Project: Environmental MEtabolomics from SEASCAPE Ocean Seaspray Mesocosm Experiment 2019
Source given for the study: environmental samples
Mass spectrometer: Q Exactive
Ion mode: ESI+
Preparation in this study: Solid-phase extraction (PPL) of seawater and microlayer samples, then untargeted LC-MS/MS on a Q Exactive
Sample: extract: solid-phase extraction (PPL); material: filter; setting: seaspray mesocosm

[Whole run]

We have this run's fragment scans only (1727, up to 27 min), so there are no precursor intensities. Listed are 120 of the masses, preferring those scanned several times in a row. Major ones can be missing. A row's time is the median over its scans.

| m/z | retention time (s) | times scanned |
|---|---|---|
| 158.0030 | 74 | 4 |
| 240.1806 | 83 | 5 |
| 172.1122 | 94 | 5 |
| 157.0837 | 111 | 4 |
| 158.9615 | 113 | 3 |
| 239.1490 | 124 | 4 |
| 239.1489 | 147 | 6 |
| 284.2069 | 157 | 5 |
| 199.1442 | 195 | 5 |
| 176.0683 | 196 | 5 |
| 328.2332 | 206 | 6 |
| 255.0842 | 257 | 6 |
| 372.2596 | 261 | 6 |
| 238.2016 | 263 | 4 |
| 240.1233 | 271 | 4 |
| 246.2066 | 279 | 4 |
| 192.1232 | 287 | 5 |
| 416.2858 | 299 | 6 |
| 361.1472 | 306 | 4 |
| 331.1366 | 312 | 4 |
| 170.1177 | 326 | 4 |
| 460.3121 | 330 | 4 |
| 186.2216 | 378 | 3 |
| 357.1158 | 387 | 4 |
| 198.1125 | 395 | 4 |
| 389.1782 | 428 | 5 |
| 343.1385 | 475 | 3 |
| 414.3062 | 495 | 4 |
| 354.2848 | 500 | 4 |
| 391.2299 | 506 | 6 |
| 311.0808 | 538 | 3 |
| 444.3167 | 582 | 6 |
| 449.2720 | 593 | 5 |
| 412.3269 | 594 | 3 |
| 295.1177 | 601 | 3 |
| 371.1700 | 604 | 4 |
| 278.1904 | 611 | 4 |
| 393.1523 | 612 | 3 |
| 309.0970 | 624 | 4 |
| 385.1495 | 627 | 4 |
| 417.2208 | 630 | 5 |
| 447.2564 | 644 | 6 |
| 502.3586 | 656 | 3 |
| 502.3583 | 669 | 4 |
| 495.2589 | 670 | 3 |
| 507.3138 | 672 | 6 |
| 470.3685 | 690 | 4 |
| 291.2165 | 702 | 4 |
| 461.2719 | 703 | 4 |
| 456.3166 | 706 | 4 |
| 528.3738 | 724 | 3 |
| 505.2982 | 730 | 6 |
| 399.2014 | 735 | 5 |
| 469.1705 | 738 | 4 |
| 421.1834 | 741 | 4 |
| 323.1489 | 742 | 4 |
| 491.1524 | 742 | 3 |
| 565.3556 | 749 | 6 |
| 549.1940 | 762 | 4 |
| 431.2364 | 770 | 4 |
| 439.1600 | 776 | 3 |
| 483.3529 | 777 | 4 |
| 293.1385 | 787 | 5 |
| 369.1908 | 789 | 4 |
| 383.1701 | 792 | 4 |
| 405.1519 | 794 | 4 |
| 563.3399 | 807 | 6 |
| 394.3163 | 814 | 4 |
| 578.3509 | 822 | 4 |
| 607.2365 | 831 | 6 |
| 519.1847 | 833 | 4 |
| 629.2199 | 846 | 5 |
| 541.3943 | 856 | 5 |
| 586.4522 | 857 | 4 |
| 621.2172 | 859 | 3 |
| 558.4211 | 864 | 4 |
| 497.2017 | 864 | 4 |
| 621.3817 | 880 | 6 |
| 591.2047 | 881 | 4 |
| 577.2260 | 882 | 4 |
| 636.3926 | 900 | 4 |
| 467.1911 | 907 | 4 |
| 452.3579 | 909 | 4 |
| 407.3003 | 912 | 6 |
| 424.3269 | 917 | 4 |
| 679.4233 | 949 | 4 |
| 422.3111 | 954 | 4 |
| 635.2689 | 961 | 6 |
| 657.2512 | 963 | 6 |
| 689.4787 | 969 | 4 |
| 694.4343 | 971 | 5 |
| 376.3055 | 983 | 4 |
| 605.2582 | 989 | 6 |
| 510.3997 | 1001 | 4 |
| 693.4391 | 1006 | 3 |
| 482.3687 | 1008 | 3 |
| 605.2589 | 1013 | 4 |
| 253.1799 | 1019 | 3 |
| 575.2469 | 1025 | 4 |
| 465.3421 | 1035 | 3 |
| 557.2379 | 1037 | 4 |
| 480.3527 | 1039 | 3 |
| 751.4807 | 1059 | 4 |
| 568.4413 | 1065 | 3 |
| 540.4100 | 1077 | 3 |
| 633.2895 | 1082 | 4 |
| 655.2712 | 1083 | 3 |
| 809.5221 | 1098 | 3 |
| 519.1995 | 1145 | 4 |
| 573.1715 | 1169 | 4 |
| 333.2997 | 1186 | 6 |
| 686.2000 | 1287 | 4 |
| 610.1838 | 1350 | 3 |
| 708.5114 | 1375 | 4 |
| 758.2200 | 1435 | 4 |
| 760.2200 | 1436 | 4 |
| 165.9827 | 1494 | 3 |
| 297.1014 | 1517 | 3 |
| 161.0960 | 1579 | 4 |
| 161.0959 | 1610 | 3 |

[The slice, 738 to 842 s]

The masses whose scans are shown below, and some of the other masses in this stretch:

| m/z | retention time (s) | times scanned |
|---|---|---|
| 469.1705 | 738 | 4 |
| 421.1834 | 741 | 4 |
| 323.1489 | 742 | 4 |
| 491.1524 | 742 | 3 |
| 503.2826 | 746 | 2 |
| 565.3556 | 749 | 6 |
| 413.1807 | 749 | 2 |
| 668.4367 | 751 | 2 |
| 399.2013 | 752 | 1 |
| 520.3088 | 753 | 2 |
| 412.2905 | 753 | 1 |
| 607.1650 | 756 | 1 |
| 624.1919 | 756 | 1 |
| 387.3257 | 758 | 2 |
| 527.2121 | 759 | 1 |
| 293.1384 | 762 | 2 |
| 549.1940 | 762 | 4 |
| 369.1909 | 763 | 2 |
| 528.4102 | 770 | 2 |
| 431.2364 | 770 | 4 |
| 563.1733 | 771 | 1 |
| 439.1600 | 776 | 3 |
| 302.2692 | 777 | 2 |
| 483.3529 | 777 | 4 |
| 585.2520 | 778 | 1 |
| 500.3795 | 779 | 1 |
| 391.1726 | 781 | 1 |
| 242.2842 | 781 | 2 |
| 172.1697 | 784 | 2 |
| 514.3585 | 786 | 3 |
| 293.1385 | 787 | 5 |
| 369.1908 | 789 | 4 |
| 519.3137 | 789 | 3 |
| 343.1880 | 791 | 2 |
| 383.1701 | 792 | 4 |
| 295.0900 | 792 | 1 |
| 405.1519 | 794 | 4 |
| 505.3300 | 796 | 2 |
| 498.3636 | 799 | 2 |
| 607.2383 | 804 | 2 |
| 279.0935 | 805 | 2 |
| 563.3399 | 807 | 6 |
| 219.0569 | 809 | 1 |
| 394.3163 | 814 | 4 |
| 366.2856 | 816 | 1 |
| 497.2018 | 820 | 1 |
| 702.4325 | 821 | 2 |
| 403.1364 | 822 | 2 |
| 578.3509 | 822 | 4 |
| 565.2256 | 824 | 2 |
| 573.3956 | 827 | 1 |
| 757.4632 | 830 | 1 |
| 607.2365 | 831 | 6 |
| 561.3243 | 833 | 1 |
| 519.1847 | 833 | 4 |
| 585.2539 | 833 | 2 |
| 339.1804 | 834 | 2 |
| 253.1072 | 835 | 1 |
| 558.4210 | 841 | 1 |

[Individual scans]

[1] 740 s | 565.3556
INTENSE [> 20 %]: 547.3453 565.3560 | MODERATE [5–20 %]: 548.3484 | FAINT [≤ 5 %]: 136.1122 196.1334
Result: Losses from the precursor: H2O to 547.3453. Fragments with one fitting formula: 136.1122 C9H14N+.

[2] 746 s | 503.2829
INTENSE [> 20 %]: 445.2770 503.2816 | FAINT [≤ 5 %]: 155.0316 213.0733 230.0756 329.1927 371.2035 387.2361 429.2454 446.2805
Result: Best ion formula, uncertain: C23H44NaO10+.
Assigned peaks:
  155.0316 = C5H8NaO4+
  213.0733 = C8H14NaO5+
  329.1927 = C15H30NaO6+
  371.2035 = C17H32NaO7+
  429.2454 = C20H38NaO8+ (loss of C3H6O2)
  445.2770 = C21H42NaO8+ (loss of C2H2O2)
  503.2816 = precursor

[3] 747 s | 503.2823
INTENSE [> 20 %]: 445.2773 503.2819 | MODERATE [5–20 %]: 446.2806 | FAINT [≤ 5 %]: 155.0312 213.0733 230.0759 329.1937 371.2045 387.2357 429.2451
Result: Best ion formula, uncertain: C23H44NaO10+.
Assigned peaks:
  155.0312 = C5H8NaO4+
  213.0733 = C8H14NaO5+
  329.1937 = C15H30NaO6+
  371.2045 = C17H32NaO7+
  387.2357 = C18H36NaO7+
  429.2451 = C20H38NaO8+ (loss of C3H6O2)
  445.2773 = C21H42NaO8+ (loss of C2H2O2)
  503.2819 = precursor

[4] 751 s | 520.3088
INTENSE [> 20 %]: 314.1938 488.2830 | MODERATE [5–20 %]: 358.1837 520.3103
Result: Losses from the precursor: CH4O to 488.2830. Tentative formulas, best first: C29H46NO5S+ 0.55; C23H47NNaO10+ 0.45. The first would be C29H45NO5S as [M+H]+. Assuming C29H46NO5S+: assigned ions: 488.2830 C28H42NO4S+, 358.1837 C21H28NO2S+, 314.1938 C20H28NS+.

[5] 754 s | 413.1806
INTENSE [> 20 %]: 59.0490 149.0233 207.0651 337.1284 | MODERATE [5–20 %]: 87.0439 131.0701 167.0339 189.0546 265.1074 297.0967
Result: Ion C20H29O9+, likely [M+H]+ of C20H28O9; structure open.
Assigned peaks:
  59.0490 = C3H7O+
  87.0439 = C4H7O2+
  131.0701 = C6H11O3+
  149.0233 = C8H5O3+
  167.0339 = C8H7O4+
  189.0546 = C11H9O3+
  207.0651 = C11H11O4+
  265.1074 = C14H17O5+
  297.0967 = C14H17O7+
  337.1284 = C17H21O7+ (loss of C3H8O2)

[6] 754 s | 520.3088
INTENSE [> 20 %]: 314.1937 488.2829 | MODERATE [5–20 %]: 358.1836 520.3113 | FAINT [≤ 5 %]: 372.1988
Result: Losses from the precursor: CH4O to 488.2829. Tentative formulas, best first: C29H46NO5S+ 0.87. The first would be C29H45NO5S as [M+H]+. Assuming C29H46NO5S+: assigned product ions: 488.2829 C28H42NO4S+, 372.1988 C22H30NO2S+, 358.1836 C21H28NO2S+, 314.1937 C20H28NS+.

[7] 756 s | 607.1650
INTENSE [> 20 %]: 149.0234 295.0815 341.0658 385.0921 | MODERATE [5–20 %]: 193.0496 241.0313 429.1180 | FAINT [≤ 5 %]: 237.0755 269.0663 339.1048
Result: Best ion formula, uncertain: C28H31O15+.
Assigned peaks:
  149.0234 = C8H5O3+
  193.0496 = C10H9O4+
  237.0755 = C12H13O5+
  269.0663 = C12H13O7+
  295.0815 = C14H15O7+
  341.0658 = C18H13O7+
  385.0921 = C20H17O8+
  429.1180 = C22H21O9+

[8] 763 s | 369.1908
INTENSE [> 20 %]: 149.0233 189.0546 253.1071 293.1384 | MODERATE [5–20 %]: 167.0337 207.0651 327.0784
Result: Ion C19H29O7+, likely [M+H]+ of C19H28O7; structure open.
Assigned peaks:
  149.0233 = C8H5O3+
  167.0337 = C8H7O4+
  189.0546 = C11H9O3+
  207.0651 = C11H11O4+
  253.1071 = C13H17O5+
  293.1384 = C16H21O5+ (loss of C3H8O2)

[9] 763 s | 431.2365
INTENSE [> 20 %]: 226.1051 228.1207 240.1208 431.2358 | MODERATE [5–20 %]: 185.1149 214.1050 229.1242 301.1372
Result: Tentative formulas, best first: C18H36N2NaO8+ 0.11.

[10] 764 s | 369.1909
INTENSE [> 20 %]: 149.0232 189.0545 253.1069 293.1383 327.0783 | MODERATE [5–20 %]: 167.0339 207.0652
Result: Ion C19H29O7+, likely [M+H]+ of C19H28O7; structure open.
Assigned peaks:
  149.0232 = C8H5O3+
  167.0339 = C8H7O4+
  189.0545 = C11H9O3+
  207.0652 = C11H11O4+
  253.1069 = C13H17O5+
  293.1383 = C16H21O5+ (loss of C3H8O2)

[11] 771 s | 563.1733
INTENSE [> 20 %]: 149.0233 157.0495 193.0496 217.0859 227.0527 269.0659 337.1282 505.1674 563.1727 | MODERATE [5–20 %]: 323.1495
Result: Ion C25H32NaO13+, likely [M+Na]+ of C25H32O13; structure open.
Assigned peaks:
  149.0233 = C8H5O3+
  157.0495 = C7H9O4+
  193.0496 = C10H9O4+
  217.0859 = C13H13O3+
  227.0527 = C8H12NaO6+
  269.0659 = C12H13O7+
  323.1495 = C17H23O6+
  337.1282 = C17H21O7+
  505.1674 = C23H30NaO11+ (loss of C2H2O2)
  563.1727 = precursor

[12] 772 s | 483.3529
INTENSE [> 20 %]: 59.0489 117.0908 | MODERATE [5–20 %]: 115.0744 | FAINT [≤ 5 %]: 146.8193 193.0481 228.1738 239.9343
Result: [M+H]+ of C24H50O9, probably PPG (8), CC(O)COC(C)COC(C)COC(C)COC(C)COC(C)COC(C)COC(C)CO. Likely class: Organooxygen compounds. This scan alone may not settle the call.
Candidates for C24H50O9 [M+H]+, with the chance of each:
  PPG (8), CC(O)COC(C)COC(C)COC(C)COC(C)COC(C)COC(C)COC(C)CO (75%)
  CC(O)COC(C)COC(C)COC(C)COCC(C)OCC(C)OCC(C)OCC(C)O (6%)
  CC(O)COCC(C)OC(C)(C)OC(C)COCC(C)OC(C)(C)OC(C)COCC(C)O (3%)
  something else (16%)
Assigned peaks:
  59.0489 = C3H7O+
  115.0744 = C6H11O2+
  117.0908 = C6H13O2+

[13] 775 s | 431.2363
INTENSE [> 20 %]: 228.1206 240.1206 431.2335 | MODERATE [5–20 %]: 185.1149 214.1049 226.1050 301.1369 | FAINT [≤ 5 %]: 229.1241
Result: Tentative formulas, best first: C18H36N2NaO8+ 0.13.

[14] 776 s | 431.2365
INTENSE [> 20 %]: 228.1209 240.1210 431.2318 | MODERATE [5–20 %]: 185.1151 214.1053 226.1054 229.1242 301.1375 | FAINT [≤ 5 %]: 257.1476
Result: No confident match or formula.

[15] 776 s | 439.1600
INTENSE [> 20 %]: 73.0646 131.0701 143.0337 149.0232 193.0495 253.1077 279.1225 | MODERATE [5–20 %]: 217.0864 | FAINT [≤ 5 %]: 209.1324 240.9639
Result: Ion C21H27O10+, likely [M+H]+ of C21H26O10; structure open.
Assigned peaks:
  73.0646 = C4H9O+
  131.0701 = C6H11O3+
  143.0337 = C6H7O4+
  149.0232 = C8H5O3+
  193.0495 = C10H9O4+
  209.1324 = C16H17+
  217.0864 = C13H13O3+
  253.1077 = C13H17O5+
  279.1225 = C15H19O5+

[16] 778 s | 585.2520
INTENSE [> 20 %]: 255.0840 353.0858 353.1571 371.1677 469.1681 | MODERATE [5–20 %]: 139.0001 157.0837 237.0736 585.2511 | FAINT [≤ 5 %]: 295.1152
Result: Best ion formula, uncertain: C26H42NaO13+. This ion alone may not settle the call.
Assigned peaks:
  139.0001 = C4H4NaO4+
  157.0837 = C6H14NaO3+
  237.0736 = C10H14NaO5+
  255.0840 = C10H16NaO6+
  295.1152 = C13H20NaO6+
  353.1571 = C16H26NaO7+
  371.1677 = C16H28NaO8+
  469.1681 = C20H30NaO11+
  585.2511 = precursor

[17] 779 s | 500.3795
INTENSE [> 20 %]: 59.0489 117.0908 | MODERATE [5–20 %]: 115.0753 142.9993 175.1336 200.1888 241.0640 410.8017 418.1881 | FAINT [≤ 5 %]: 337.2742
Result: Elutes with scan 12, and together they fit one molecule, C24H50O9, as [M+H]+ there and [M+NH4]+ here. [M+NH4]+ of C24H50O9; best candidate, uncertain: PPG (8), CC(O)COC(C)COC(C)COC(C)COC(C)COC(C)COC(C)COC(C)CO.
Candidates for C24H50O9 [M+NH4]+, with the chance of each:
  PPG (8), CC(O)COC(C)COC(C)COC(C)COC(C)COC(C)COC(C)COC(C)CO (69%)
  CC(O)COC(C)COC(C)COC(C)COCC(C)OCC(C)OCC(C)OCC(C)O (6%)
  something else (25%)
Assigned peaks:
  59.0489 = C3H7O+
  115.0753 = C6H11O2+
  117.0908 = C6H13O2+
  175.1336 = C9H19O3+
  337.2742 = C21H37O3+

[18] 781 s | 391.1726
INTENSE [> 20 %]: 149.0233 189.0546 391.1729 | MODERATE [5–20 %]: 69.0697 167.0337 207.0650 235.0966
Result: Best ion formula, uncertain: C19H28NaO7+. This scan alone may not settle the call.
Assigned peaks:
  69.0697 = C5H9+
  149.0233 = C8H5O3+
  167.0337 = C8H7O4+
  189.0546 = C11H9O3+
  207.0650 = C11H11O4+
  235.0966 = C13H15O4+
  391.1729 = precursor

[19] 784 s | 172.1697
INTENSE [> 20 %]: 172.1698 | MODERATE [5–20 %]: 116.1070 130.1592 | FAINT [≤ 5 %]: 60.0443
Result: [M+H]+ of C10H21NO, probably N,N-Dibutylacetamide, CCCCN(CCCC)C(C)=O.
Candidates for C10H21NO [M+H]+, with the chance of each:
  N,N-Dibutylacetamide, CCCCN(CCCC)C(C)=O (71%)
  something else (29%)
Assigned peaks:
  60.0443 = C2H6NO+
  116.1070 = C6H14NO+ from *N(CCCC)C(C)=O
  130.1592 = C8H20N+ (loss of C2H2O)
  172.1698 = precursor

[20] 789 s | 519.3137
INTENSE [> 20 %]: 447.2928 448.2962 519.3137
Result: Ion C24H48NaO10+, likely [M+Na]+ of C24H48O10; structure open.
Candidates for C24H48O10 [M+Na]+, with the chance of each:
  CC(O)COC(C)COC(C)COC(C)COC(C)COC(C)COC(C)COCCC(=O)O (22%)
  CC(O)COC(C)COC(C)COC(C)COC(C)COC(C)COC(C)COC(C)C(=O)O (in silico) (4%)
  CCCCCCCOCCOCCOCCOCCOCCOCCOCCOCCC(=O)O (3%)
  CC(CO)OCC(C)OCC(C)OCC(C)OCC(C)OCC(C)OCC(C)OCCC(=O)O (in silico) (3%)
  something else (68%)
Assigned peaks:
  447.2928 = C21H44NaO8+ (loss of C3H4O2)
  519.3137 = precursor

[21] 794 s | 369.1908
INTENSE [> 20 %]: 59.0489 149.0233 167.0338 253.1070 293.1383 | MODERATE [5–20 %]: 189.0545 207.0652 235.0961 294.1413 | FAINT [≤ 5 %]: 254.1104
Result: Ion C19H29O7+, likely [M+H]+ of C19H28O7; structure open.
Assigned peaks:
  59.0489 = C3H7O+
  149.0233 = C8H5O3+
  167.0338 = C8H7O4+
  189.0545 = C11H9O3+
  207.0652 = C11H11O4+
  235.0961 = C13H15O4+
  253.1070 = C13H17O5+
  293.1383 = C16H21O5+ (loss of C3H8O2)

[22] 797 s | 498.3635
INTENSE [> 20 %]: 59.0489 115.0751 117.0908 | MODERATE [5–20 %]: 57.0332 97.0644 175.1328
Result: Ion C24H52NO9+, likely [M+NH4]+ of C24H48O9; structure open.
Assigned peaks:
  57.0332 = C3H5O+
  59.0489 = C3H7O+
  97.0644 = C6H9O+
  115.0751 = C6H11O2+
  117.0908 = C6H13O2+
  175.1328 = C9H19O3+

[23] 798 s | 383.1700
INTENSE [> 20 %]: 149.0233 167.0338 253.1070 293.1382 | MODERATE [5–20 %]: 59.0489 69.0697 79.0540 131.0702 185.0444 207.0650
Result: Ion C19H27O8+, likely [M+H]+ of C19H26O8; structure open.
Assigned peaks:
  59.0489 = C3H7O+
  69.0697 = C5H9+
  79.0540 = C6H7+
  131.0702 = C6H11O3+
  149.0233 = C8H5O3+
  167.0338 = C8H7O4+
  185.0444 = C8H9O5+
  207.0650 = C11H11O4+
  253.1070 = C13H17O5+
  293.1382 = C16H21O5+ (loss of C3H6O3)

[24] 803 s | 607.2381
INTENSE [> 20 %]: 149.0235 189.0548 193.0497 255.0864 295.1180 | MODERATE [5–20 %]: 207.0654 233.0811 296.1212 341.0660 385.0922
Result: Best ion formula, uncertain: C28H40NaO13+. This scan alone may not settle the call.
Assigned peaks:
  149.0235 = C8H5O3+
  189.0548 = C11H9O3+
  193.0497 = C10H9O4+
  207.0654 = C11H11O4+
  233.0811 = C13H13O4+
  255.0864 = C12H15O6+
  295.1180 = C15H19O6+

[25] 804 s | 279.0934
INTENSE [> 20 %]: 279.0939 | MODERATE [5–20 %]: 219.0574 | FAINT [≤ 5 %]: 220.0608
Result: Best ion formula, uncertain: C18H16OP+. This scan alone may not settle the call.

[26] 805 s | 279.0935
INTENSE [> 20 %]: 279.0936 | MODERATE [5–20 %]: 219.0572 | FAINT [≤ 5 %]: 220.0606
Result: Best ion formula, uncertain: C18H16OP+. This scan alone may not settle the call.

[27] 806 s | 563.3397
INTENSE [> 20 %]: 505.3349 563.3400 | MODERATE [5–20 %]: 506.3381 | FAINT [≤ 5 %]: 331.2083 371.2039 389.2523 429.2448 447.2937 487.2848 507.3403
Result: Ion C26H52NaO11+, likely [M+Na]+ of C26H52O11; structure open.
Candidates for C26H52O11 [M+Na]+, with the chance of each:
  CC(O)COC(C)COC(C)COC(C)COC(C)COC(C)COC(C)COC(C)COCC(=O)O (in silico) (9%)
  CC(CO)OCC(C)OCC(C)OCC(C)OCC(C)OCC(C)OCC(C)OCC(C)OCC(=O)O (in silico) (6%)
  something else (85%)
Assigned peaks:
  331.2083 = C15H32NaO6+
  371.2039 = C17H32NaO7+
  389.2523 = C20H37O7+
  429.2448 = C20H38NaO8+
  563.3400 = precursor

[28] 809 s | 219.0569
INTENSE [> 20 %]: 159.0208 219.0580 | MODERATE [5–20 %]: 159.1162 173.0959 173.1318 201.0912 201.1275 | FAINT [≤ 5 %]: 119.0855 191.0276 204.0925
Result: Best ion formula, uncertain: C12H12O2P+.

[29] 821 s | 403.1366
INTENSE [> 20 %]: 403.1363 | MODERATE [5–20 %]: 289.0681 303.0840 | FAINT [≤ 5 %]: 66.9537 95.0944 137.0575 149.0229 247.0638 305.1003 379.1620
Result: Best ion formula, uncertain: C19H24NaO8+.
Assigned peaks:
  137.0575 = C6H10NaO2+
  149.0229 = C8H5O3+
  289.0681 = C13H14NaO6+
  303.0840 = C14H16NaO6+
  305.1003 = C14H18NaO6+ (loss of C5H6O2)
  403.1363 = precursor

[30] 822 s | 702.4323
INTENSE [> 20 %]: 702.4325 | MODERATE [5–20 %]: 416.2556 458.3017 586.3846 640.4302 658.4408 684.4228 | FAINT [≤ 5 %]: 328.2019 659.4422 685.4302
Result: Best ion formula, uncertain: C38H60N3O9+.
Assigned peaks:
  328.2019 = C19H26N3O2+
  458.3017 = C26H40N3O4+
  586.3846 = C33H52N3O6+
  640.4302 = C37H58N3O6+ (loss of CH2O3)
  658.4408 = C37H60N3O7+ (loss of CO2)
  684.4228 = C38H58N3O8+ (loss of H2O)
  685.4302 = C38H59N3O8+•
  702.4325 = precursor

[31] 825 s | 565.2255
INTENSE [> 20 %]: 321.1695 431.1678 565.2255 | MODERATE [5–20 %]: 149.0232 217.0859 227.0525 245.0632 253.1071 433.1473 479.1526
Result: Ion C26H38NaO12+, likely [M+Na]+ of C26H38O12; structure open.
Assigned peaks:
  149.0232 = C8H5O3+
  217.0859 = C13H13O3+
  227.0525 = C8H12NaO6+
  245.0632 = C8H14NaO7+
  253.1071 = C13H17O5+
  321.1695 = C18H25O5+
  433.1473 = C20H26NaO9+
  565.2255 = precursor

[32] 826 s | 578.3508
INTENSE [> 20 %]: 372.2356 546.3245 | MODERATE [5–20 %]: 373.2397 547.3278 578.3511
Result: Best ion formula, uncertain: C26H53NNaO11+. This ion alone may not settle the call.
Assigned peaks:
  372.2356 = C17H35NNaO6+
  546.3245 = C25H49NNaO10+ (loss of CH4O)
  578.3511 = precursor

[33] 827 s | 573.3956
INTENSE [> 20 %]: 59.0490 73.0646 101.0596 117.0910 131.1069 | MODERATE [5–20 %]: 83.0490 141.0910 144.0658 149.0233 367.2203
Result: Fragments with one fitting formula: 144.0658 C6H10NO3+, 141.0910 C8H13O2+, 131.1069 C7H15O2+, 117.0910 C6H13O2+, 101.0596 C5H9O2+, 83.0490 C5H7O+, 73.0646 C4H9O+, 59.0490 C3H7O+.

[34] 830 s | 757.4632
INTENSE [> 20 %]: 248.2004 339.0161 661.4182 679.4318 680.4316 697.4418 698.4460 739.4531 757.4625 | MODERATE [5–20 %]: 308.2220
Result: Best ion formula, uncertain: C42H65N2O10+. This scan alone may not settle the call.
Assigned peaks:
  248.2004 = C16H26NO+
  308.2220 = C18H30NO3+
  679.4318 = C40H59N2O7+ (loss of C2H6O3)
  697.4418 = C40H61N2O8+ (loss of C2H4O2)
  739.4531 = C42H63N2O9+ (loss of H2O)
  757.4625 = precursor

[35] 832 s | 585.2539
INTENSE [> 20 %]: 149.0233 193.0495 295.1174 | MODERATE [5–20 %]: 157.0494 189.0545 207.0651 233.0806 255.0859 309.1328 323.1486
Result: Ion C28H41O13+, likely [M+H]+ of C28H40O13; structure open. This ion alone may not settle the call.
Assigned peaks:
  149.0233 = C8H5O3+
  157.0494 = C7H9O4+
  189.0545 = C11H9O3+
  193.0495 = C10H9O4+
  207.0651 = C11H11O4+
  233.0806 = C13H13O4+
  255.0859 = C12H15O6+
  295.1174 = C15H19O6+
  309.1328 = C16H21O6+
  323.1486 = C17H23O6+

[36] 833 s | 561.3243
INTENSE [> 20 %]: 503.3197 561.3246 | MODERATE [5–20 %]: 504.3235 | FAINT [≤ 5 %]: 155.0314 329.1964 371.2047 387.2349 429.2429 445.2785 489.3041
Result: Ion C26H50NaO11+, likely [M+Na]+ of C26H50O11; structure open.
Assigned peaks:
  155.0314 = C5H8NaO4+
  329.1964 = C17H29O6+
  371.2047 = C17H32NaO7+
  387.2349 = C18H36NaO7+
  561.3246 = precursor

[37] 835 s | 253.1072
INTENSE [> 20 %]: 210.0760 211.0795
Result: Composition C13H17O5+; not identified further. This scan alone may not settle the call. Some main peaks are unassigned, so the spectrum may be mixed.

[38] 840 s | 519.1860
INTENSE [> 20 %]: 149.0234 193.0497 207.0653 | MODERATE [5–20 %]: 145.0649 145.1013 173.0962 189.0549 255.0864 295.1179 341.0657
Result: Best ion formula, uncertain: C26H31O11+.
Assigned peaks:
  145.0649 = C10H9O+
  145.1013 = C11H13+
  149.0234 = C8H5O3+
  173.0962 = C12H13O+
  189.0549 = C11H9O3+
  193.0497 = C10H9O4+
  207.0653 = C11H11O4+
  255.0864 = C12H15O6+
  295.1179 = C15H19O6+
  341.0657 = C18H13O7+

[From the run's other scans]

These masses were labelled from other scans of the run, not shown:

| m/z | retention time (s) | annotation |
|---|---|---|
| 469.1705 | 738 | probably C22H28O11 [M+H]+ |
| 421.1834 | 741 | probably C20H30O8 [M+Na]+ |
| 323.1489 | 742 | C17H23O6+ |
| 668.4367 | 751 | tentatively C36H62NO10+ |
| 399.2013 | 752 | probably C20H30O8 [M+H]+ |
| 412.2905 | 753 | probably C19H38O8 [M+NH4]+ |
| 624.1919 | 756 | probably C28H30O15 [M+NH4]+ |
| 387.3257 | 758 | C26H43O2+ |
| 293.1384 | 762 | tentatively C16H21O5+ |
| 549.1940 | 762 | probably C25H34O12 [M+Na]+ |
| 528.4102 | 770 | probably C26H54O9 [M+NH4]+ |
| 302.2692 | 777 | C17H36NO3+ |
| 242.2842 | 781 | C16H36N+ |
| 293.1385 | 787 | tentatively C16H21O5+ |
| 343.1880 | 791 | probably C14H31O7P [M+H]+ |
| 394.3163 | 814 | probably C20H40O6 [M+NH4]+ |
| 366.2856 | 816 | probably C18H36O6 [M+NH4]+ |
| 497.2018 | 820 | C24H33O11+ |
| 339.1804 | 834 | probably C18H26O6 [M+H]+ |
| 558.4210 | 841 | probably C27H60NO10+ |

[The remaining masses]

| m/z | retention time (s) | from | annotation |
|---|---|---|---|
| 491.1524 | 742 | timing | probably [M+Na]+ of the molecule that gives 469.1705 (C22H28O11) |
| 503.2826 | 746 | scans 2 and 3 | tentatively C23H44NaO10+ |
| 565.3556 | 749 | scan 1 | unassigned |
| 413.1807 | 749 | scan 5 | probably C20H28O9 [M+H]+ |
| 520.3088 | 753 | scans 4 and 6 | unassigned |
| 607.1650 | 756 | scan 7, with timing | probably [M+H]+ of the molecule that gives 624.1919 (C28H30O15) |
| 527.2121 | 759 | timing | probably [M+H]+ of the molecule that gives 549.1940 (C25H34O12) |
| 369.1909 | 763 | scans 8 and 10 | probably C19H28O7 [M+H]+ |
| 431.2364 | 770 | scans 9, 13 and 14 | unassigned |
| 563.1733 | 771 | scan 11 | probably C25H32O13 [M+Na]+ |
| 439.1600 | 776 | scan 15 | probably C21H26O10 [M+H]+ |
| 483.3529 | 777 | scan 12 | likely PPG (8), C24H50O9 [M+H]+, usually a lab contaminant |
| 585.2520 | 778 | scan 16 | tentatively C26H42NaO13+ |
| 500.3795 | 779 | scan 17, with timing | probably [M+NH4]+ of the molecule that gives 483.3529 (likely PPG (8)), usually a lab contaminant |
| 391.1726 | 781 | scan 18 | tentatively C19H28NaO7+ |
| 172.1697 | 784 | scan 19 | likely N,N-Dibutylacetamide, C10H21NO [M+H]+, usually a lab contaminant |
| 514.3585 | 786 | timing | probably [M+NH4]+ of the molecule that gives 519.3137 (C24H48O10) |
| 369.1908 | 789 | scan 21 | probably C19H28O7 [M+H]+ |
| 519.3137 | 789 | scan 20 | probably C24H48O10 [M+Na]+ |
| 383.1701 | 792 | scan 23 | probably C19H26O8 [M+H]+ |
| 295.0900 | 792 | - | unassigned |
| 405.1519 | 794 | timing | probably [M+Na]+ of the molecule that gives 383.1701 (C19H26O8) |
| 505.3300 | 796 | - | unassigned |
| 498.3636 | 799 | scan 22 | probably C24H48O9 [M+NH4]+ |
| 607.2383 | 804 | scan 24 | tentatively C28H40NaO13+ |
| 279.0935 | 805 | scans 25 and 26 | tentatively C18H16OP+ |
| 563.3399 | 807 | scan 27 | probably C26H52O11 [M+Na]+ |
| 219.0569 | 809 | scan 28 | tentatively C12H12O2P+ |
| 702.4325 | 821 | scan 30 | tentatively C38H60N3O9+ |
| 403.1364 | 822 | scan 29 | tentatively C19H24NaO8+ |
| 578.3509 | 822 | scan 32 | tentatively C26H53NNaO11+ |
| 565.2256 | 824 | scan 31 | probably C26H38O12 [M+Na]+ |
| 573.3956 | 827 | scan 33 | unassigned |
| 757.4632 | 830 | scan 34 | tentatively C42H65N2O10+ |
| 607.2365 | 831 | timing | probably [M+Na]+ of the molecule that gives 585.2539 (C28H40O13) |
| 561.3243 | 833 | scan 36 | probably C26H50O11 [M+Na]+ |
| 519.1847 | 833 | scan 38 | tentatively C26H31O11+ |
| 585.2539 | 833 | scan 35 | probably C28H40O13 [M+H]+ |
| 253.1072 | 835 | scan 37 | probably C13H17O5+ (the spectrum may be mixed) |

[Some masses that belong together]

- At 738 s, 2 masses probably come from one molecule, C22H28O11: 469.1705 [M+H]+ and 491.1524 [M+Na]+.
- At 756 s, 2 masses probably come from one molecule, C28H30O15: 624.1919 [M+NH4]+ and 607.1650 [M+H]+.
- At 762 s, 2 masses probably come from one molecule, C25H34O12: 549.1940 [M+Na]+ and 527.2121 [M+H]+.
- At 777 s, 2 masses probably come from one molecule, likely PPG (8) (C24H50O9), usually a lab contaminant: 483.3529 [M+H]+ and 500.3795 [M+NH4]+.
- At 789 s, 2 masses probably come from one molecule, C24H48O10: 519.3137 [M+Na]+ and 514.3585 [M+NH4]+.
- At 792 s, 2 masses probably come from one molecule, C19H26O8: 383.1701 [M+H]+ and 405.1519 [M+Na]+.
- At 833 s, 2 masses probably come from one molecule, C28H40O13: 585.2539 [M+H]+ and 607.2365 [M+Na]+.